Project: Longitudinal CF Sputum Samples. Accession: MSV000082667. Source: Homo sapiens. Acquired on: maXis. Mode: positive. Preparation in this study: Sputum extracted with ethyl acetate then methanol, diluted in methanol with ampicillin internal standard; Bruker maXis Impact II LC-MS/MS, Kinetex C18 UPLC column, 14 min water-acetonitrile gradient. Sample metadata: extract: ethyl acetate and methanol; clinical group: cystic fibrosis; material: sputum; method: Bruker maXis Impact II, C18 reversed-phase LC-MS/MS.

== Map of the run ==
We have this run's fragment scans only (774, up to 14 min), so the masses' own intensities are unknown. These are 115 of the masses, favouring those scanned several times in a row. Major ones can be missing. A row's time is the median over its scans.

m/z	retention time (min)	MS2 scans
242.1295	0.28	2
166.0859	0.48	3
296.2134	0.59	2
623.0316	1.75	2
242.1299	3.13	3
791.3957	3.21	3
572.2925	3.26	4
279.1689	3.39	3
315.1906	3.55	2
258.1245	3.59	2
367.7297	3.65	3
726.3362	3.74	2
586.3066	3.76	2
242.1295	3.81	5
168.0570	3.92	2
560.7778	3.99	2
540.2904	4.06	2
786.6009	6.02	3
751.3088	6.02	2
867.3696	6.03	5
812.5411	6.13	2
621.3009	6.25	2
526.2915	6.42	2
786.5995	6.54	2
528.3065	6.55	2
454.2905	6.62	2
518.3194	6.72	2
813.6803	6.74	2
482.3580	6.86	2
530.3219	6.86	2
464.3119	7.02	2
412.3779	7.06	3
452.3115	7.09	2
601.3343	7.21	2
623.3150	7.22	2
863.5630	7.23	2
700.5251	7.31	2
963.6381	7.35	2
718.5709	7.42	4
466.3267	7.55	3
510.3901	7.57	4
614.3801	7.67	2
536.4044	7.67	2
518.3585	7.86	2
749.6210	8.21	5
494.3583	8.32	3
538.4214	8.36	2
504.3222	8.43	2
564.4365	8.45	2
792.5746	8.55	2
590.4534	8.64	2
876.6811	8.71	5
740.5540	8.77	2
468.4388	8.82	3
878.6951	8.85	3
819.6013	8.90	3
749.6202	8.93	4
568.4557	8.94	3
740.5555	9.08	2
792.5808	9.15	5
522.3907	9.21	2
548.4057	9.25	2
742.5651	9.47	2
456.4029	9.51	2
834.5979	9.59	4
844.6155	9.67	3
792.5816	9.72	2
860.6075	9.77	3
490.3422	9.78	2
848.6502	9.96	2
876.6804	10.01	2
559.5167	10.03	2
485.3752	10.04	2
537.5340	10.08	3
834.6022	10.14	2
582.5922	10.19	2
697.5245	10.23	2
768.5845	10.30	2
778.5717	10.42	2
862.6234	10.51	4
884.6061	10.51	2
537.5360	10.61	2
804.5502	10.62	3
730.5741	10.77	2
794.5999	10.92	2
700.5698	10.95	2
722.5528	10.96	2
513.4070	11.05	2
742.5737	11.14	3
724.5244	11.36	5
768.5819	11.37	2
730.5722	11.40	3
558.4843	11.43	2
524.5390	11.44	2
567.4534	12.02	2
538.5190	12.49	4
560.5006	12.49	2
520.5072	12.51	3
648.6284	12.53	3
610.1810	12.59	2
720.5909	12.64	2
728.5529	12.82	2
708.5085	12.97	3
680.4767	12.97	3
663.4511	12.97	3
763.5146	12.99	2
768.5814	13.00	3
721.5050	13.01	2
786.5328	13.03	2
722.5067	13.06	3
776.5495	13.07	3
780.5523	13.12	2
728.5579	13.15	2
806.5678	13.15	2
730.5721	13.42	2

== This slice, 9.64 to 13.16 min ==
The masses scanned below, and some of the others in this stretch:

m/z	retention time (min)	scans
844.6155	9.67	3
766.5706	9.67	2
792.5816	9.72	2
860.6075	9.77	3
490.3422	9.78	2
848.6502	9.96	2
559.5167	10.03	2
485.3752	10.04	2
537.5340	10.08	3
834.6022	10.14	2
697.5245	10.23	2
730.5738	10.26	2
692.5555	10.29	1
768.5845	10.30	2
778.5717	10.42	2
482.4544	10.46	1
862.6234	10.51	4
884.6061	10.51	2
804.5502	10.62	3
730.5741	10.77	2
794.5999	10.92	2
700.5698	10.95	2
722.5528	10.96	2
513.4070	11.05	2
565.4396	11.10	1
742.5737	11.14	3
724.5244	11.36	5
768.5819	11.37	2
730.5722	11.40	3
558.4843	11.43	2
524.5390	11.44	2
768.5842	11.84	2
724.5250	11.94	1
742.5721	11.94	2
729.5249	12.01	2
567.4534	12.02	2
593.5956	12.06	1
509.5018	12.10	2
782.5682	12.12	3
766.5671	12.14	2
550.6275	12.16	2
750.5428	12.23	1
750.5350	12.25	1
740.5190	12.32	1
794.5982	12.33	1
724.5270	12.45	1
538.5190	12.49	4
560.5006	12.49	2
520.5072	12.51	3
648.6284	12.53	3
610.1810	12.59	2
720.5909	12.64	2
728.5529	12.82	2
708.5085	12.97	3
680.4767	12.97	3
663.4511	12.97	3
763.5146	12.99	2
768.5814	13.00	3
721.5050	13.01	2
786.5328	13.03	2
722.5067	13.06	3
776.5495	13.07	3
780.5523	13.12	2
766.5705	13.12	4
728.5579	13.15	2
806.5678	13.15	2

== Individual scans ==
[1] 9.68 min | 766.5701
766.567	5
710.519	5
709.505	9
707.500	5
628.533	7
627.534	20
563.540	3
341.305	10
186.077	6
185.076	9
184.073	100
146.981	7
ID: Best ion formula, uncertain: C44H81NO7P+. Estimated probability 0.87. Likely class: Glycerophospholipids.
Peak formulas, by exact mass:
341.305 = C21H41O3+
627.534 = C41H71O4+
707.500 = C41H72O7P+
766.567 = C44H81NO7P+ (precursor)

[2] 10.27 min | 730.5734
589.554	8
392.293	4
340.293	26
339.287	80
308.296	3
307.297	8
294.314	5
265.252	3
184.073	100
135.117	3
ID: Ion formula C41H81NO7P+; adduct and structure open.

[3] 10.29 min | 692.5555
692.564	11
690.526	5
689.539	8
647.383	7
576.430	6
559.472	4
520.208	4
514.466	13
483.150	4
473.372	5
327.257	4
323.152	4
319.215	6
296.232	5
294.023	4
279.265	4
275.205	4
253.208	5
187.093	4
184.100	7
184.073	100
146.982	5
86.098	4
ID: Likely the lipid LPC 30:0 (C38H78NO7P, [M+H]+). Estimated probability 0.76.
Peak formulas, by exact mass:
473.372 = C27H54O4P+
559.472 = C36H63O4+
692.564 = C38H79NO7P+ (precursor)

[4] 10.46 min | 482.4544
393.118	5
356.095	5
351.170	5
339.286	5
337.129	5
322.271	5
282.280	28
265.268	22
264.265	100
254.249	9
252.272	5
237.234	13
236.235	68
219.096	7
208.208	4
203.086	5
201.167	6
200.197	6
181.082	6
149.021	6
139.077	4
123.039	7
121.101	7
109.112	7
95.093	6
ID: Ion formula C30H60NO3+; adduct and structure open. This scan alone may not settle the call. Much of the strong signal is not assigned to this ion.

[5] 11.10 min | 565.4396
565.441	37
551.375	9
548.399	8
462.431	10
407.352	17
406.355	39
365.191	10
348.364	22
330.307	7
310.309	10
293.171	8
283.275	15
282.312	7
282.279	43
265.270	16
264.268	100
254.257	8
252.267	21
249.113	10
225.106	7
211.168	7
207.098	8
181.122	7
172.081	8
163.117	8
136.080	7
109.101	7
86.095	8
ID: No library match. No formula scored well. Small ions: 109.101 C8H13+.

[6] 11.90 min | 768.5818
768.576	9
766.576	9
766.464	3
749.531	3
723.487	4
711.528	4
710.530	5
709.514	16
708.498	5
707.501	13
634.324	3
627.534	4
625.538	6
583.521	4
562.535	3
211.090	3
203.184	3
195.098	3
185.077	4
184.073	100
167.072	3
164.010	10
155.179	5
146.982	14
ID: Best ion formula, uncertain: C42H84NNaO7P+. This scan alone may not settle the call. Estimated probability 0.72.
Peak formulas, by exact mass:
146.982 = C2H5NaO4P+
155.179 = C11H23+
709.514 = C39H75NaO7P+

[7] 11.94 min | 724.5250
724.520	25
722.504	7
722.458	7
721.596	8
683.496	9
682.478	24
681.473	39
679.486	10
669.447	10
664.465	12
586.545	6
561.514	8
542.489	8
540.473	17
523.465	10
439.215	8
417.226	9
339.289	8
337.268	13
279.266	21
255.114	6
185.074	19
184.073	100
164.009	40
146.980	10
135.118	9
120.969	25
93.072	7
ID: Ion formula C41H75NO7P+; adduct and structure open. Estimated probability 0.97. Likely class: Glycerophospholipids. This scan alone may not settle the call.
Peak formulas, by exact mass:
120.969 = C2H2O4P+
255.114 = C13H20O3P+
339.289 = C21H39O3+
681.473 = C38H68NO7P+•
682.478 = C38H69NO7P+
724.520 = C41H75NO7P+ (precursor)

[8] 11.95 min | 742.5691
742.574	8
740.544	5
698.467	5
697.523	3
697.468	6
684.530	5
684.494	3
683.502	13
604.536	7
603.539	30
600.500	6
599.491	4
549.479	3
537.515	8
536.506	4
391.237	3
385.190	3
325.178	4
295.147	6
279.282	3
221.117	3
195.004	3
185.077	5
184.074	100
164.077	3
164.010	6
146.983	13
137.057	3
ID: Likely formula C42H80NO7P ([M+H]+, ion C42H81NO7P+). Estimated probability 0.74. Likely class: Glycerophospholipids.
Peak formulas, by exact mass:
164.010 = C4H7NO4P+
683.502 = C39H72O7P+
684.530 = C39H75NO6P+
742.574 = C42H81NO7P+ (precursor)

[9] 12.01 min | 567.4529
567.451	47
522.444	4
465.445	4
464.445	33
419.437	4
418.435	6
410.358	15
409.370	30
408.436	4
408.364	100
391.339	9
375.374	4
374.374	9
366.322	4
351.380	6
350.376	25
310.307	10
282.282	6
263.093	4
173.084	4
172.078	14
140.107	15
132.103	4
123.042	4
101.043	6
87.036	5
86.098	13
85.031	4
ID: Likely formula C33H62N2O3S ([M+H]+, ion C33H63N2O3S+). Estimated probability 0.74. Likely class: Carboxylic acids and derivatives.
Peak formulas, by exact mass:
140.107 = C8H14NO+
350.376 = C24H48N+
375.374 = C25H47N2+
391.339 = C26H47S+
408.364 = C26H50NS+
419.437 = C28H55N2+
464.445 = C30H58NO2+
567.451 = C33H63N2O3S+ (precursor)

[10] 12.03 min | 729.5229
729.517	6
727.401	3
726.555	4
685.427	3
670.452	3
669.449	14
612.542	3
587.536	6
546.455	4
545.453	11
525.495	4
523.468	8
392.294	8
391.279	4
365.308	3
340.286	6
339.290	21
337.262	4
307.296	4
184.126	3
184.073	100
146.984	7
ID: Tentatively the lipid PC 32:3 (C40H74NO8P, [M+H]+). The selected precursor is its M+1 isotope peak. Estimated probability 0.67.

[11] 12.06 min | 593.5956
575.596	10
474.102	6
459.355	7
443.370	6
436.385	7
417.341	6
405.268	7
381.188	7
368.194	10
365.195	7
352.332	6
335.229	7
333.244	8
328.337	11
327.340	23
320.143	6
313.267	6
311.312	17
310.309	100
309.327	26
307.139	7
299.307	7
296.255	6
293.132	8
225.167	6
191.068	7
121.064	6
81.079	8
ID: Tentatively CCCCCCCCCCCCCCCCCC(=O)NCCNC(=O)CCCCCCCCCCCCCCCCC or a related isomer (C38H76N2O2, [M+H]+). Estimated probability 0.50. Likely class: Fatty Acyls.
Peak formulas, by exact mass:
121.064 = C8H9O+
299.307 = C18H39N2O+
309.327 = C20H41N2+
310.309 = C20H40NO+

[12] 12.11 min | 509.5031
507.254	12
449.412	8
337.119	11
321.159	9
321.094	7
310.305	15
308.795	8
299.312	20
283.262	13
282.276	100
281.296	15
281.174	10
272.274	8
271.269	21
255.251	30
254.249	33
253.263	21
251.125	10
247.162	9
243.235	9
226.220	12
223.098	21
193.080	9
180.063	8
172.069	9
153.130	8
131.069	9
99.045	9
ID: Best ion formula, uncertain: C32H65N2O2+. This scan alone may not settle the call. Much of the strong signal is not assigned to this ion.

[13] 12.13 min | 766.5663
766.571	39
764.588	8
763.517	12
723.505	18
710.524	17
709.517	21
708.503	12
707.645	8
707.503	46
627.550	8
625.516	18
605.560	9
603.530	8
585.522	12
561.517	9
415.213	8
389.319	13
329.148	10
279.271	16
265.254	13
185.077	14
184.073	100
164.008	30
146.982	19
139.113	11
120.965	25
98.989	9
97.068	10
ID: Best ion formula, uncertain: C44H81NO7P+. Estimated probability 0.84. Likely class: Glycerophospholipids. This scan alone may not settle the call.
Peak formulas, by exact mass:
585.522 = C39H69O3+
707.503 = C41H72O7P+
709.517 = C41H74O7P+
766.571 = C44H81NO7P+ (precursor)

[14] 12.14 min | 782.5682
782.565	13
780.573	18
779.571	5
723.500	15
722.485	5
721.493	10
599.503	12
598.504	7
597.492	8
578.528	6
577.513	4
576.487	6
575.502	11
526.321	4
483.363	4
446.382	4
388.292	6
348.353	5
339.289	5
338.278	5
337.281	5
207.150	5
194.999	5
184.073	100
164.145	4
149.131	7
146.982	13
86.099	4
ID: Likely formula C44H80NO8P ([M+H]+, ion C44H81NO8P+). Estimated probability 0.74. Likely class: Glycerophospholipids.
Peak formulas, by exact mass:
149.131 = C11H17+
339.289 = C21H39O3+
446.382 = C25H52NO5+
575.502 = C37H67O4+
599.503 = C39H67O4+
782.565 = C44H81NO8P+ (precursor)

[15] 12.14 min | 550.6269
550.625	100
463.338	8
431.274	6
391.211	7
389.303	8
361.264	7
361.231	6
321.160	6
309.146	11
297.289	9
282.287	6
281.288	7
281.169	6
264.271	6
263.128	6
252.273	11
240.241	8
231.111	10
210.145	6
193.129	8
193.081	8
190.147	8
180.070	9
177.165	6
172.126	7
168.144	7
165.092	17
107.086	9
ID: Best ion formula, uncertain: C38H80N+.

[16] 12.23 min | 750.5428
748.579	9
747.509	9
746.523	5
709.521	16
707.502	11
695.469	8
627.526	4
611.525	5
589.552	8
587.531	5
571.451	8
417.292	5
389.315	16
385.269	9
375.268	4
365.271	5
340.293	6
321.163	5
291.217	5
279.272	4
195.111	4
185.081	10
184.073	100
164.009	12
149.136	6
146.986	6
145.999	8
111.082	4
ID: Best ion formula, uncertain: C43H77NO7P+.
Peak formulas, by exact mass:
145.999 = C4H5NO3P+
185.081 = C9H13O4+
375.268 = C27H35O+
385.269 = C18H42O6P+
571.451 = C40H59O2+
589.552 = C39H73O3+
707.502 = C41H72O7P+

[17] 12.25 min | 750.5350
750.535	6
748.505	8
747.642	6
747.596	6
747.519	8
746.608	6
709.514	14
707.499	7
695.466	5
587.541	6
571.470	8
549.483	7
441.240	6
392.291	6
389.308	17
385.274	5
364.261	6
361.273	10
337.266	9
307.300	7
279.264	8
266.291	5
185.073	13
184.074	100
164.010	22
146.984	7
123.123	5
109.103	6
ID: Best ion formula, uncertain: C41H78NNaO7P+. Another ion of the same compound would help confirm this. Estimated probability 0.73.
Peak formulas, by exact mass:
146.984 = C4H4O4P+
279.264 = C17H36NaO+
307.300 = C21H39O+
361.273 = C23H37O3+
385.274 = C25H37O3+
389.308 = C28H39N+•
441.240 = C23H38O6P+
549.483 = C33H66NaO4+
587.541 = C39H71O3+
707.499 = C39H73NaO7P+
750.535 = C41H78NNaO7P+ (precursor)

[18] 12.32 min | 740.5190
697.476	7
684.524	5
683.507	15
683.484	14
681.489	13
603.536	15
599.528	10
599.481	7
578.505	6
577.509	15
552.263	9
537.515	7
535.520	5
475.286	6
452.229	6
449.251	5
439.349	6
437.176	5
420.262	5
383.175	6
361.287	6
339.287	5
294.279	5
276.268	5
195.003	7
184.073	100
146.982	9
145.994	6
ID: Likely formula C41H74NO8P ([M+H]+, ion C41H75NO8P+). Estimated probability 0.79. Likely class: Glycerophospholipids.
Peak formulas, by exact mass:
276.268 = C19H34N+
294.279 = C19H36NO+
339.287 = C21H39O3+
383.175 = C23H28O3P+
599.481 = C35H68O5P+
603.536 = C39H71O4+
683.484 = C38H70NO7P+•
697.476 = C39H70O8P+

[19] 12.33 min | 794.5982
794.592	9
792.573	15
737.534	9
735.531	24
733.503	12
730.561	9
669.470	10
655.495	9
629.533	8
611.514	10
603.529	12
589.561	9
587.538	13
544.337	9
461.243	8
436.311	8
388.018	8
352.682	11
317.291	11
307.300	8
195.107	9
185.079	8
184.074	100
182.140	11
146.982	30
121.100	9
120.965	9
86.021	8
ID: Likely formula C46H84NO7P ([M+H]+, ion C46H85NO7P+). Estimated probability 0.76. Likely class: Glycerophospholipids. This scan alone may not settle the call.
Peak formulas, by exact mass:
307.300 = C21H39O+
544.337 = C28H51NO7P+
587.538 = C39H71O3+
611.514 = C37H72O4P+
669.470 = C37H68NO7P+•
735.531 = C43H76O7P+

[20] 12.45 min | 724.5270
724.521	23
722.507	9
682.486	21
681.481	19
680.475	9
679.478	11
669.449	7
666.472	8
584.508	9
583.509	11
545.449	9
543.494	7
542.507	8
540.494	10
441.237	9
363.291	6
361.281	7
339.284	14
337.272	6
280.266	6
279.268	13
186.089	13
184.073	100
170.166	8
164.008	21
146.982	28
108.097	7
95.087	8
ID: Best ion formula, uncertain: C39H76NNaO7P+. Another ion of the same compound would help confirm this. Estimated probability 0.63.
Peak formulas, by exact mass:
146.982 = C2H5NaO4P+
164.008 = C2H8NNaO4P+
279.268 = C19H35O+
441.237 = C21H39NaO6P+
681.481 = C37H71NaO7P+
724.521 = C39H76NNaO7P+ (precursor)

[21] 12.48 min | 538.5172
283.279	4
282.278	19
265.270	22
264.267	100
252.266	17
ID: Lipid: Cer 18:1;O2/16:0 (C34H67NO3, [M+H]+).
Peak formulas, by exact mass:
264.267 = C18H34N+
282.278 = C18H36NO+

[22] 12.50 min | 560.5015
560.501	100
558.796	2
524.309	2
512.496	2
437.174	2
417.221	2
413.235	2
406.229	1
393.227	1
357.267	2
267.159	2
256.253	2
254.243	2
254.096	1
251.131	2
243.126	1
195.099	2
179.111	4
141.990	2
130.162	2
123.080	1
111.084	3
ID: Appears at about the same time as scan 21, and together they fit one molecule, C34H67NO3, as [M+H]+ there and [M+Na]+ here. That would make the ion C34H67NNaO3+.

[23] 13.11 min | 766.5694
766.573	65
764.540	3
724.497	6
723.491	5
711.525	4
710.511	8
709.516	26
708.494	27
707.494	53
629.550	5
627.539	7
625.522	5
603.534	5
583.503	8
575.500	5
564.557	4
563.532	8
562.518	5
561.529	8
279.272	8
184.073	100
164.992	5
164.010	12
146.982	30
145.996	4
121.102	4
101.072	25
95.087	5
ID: Best ion formula, uncertain: C44H81NO7P+. Estimated probability 0.74. Likely class: Glycerophospholipids.
Peak formulas, by exact mass:
164.010 = C4H7NO4P+
562.518 = C36H68NO3+
575.500 = C37H67O4+
603.534 = C39H71O4+
629.550 = C41H73O4+
708.494 = C40H71NO7P+
709.516 = C41H74O7P+
710.511 = C40H73NO7P+
766.573 = C44H81NO7P+ (precursor)

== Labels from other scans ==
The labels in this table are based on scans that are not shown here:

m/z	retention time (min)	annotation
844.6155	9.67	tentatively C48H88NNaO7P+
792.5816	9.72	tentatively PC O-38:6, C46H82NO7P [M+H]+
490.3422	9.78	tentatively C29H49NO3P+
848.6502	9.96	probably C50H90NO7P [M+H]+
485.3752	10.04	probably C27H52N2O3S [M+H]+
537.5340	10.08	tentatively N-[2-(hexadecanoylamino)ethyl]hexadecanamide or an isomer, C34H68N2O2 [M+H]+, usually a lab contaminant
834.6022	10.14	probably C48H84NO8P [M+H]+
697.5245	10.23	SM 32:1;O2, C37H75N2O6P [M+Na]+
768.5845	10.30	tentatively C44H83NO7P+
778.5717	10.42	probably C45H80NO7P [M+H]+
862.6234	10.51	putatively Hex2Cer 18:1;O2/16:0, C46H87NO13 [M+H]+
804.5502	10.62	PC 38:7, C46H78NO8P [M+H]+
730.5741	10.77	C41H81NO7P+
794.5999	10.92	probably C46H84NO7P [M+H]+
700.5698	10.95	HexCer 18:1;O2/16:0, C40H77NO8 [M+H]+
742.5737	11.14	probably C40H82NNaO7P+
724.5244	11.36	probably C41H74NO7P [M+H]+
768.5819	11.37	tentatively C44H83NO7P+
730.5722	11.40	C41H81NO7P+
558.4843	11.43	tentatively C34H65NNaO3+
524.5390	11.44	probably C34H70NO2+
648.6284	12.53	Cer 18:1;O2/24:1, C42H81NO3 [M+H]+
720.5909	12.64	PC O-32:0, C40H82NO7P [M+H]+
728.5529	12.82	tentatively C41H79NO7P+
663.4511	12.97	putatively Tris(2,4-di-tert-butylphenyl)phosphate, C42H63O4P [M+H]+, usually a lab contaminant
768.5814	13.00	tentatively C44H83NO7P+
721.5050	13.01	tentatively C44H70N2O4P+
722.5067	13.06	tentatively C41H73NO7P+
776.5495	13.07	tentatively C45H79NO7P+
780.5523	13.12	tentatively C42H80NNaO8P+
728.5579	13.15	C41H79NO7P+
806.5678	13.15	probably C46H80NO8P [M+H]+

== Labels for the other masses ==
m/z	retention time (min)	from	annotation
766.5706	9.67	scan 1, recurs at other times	tentatively C44H81NO7P+ (perhaps background, or a peak's tail)
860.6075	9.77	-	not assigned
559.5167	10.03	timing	probably [M+Na]+ of the molecule that gives 537.5340 (tentatively N-[2-(hexadecanoylamino)ethyl]hexadecanamide or an isomer), usually a lab contaminant
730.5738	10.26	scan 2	probably C41H81NO7P+
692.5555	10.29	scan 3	likely LPC 30:0, C38H78NO7P [M+H]+
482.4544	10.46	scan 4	probably C30H60NO3+ (the spectrum may be mixed)
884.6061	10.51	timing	probably [M+Na]+ of the molecule that gives 862.6234 (putatively Hex2Cer 18:1;O2/16:0)
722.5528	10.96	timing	probably [M+Na]+ of the molecule that gives 700.5698 (HexCer 18:1;O2/16:0)
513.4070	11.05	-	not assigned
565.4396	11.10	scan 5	not assigned
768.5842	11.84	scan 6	tentatively C42H84NNaO7P+
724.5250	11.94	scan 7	probably C41H75NO7P+
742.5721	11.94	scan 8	probably C42H80NO7P [M+H]+
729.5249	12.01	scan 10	perhaps an isotope peak of C40H75NO8P+
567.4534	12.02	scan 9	probably C33H62N2O3S [M+H]+
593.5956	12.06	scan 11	tentatively CCCCCCCCCCCCCCCCCC(=O)NCCNC(=O)CCCCCCCCCCCCCCCCC or an isomer, C38H76N2O2 [M+H]+, usually a lab contaminant
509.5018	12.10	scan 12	tentatively C32H65N2O2+ (the spectrum may be mixed)
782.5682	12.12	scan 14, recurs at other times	probably C44H80NO8P [M+H]+ (perhaps background, or a peak's tail)
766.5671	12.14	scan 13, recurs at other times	tentatively C44H81NO7P+ (perhaps background, or a peak's tail)
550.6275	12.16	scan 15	tentatively C38H80N+
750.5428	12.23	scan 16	tentatively C43H77NO7P+
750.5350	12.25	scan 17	tentatively C41H78NNaO7P+
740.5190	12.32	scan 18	probably C41H74NO8P [M+H]+
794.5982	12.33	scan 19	probably C46H84NO7P [M+H]+
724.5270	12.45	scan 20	tentatively C39H76NNaO7P+
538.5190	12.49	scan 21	Cer 18:1;O2/16:0, C34H67NO3 [M+H]+
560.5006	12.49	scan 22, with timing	probably [M+Na]+ of the molecule that gives 538.5190 (Cer 18:1;O2/16:0)
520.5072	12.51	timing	probably [M+H-H2O]+ of the molecule that gives 538.5190 (Cer 18:1;O2/16:0)
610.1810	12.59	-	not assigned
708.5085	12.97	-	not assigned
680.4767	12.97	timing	probably [M+NH4]+ of the molecule that gives 663.4511 (putatively Tris(2,4-di-tert-butylphenyl)phosphate), usually a lab contaminant
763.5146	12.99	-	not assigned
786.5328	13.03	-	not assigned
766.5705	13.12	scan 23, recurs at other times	tentatively C44H81NO7P+ (perhaps background, or a peak's tail)

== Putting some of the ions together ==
- At 10.08 min, 2 masses probably come from one molecule, tentatively N-[2-(hexadecanoylamino)ethyl]hexadecanamide or an isomer (C34H68N2O2), usually a lab contaminant: 537.5340 [M+H]+ and 559.5167 [M+Na]+.
- At 10.51 min, 2 masses probably come from one molecule, putatively Hex2Cer 18:1;O2/16:0 (C46H87NO13): 862.6234 [M+H]+ and 884.6061 [M+Na]+.
- At 10.95 min, 2 masses probably come from one molecule, HexCer 18:1;O2/16:0 (C40H77NO8): 700.5698 [M+H]+ and 722.5528 [M+Na]+.
- At 12.49 min, 3 masses probably come from one molecule, Cer 18:1;O2/16:0 (C34H67NO3): 538.5190 [M+H]+, 560.5006 [M+Na]+ and 520.5072 [M+H-H2O]+.
- At 12.97 min, 2 masses probably come from one molecule, putatively Tris(2,4-di-tert-butylphenyl)phosphate (C42H63O4P), usually a lab contaminant: 663.4511 [M+H]+ and 680.4767 [M+NH4]+.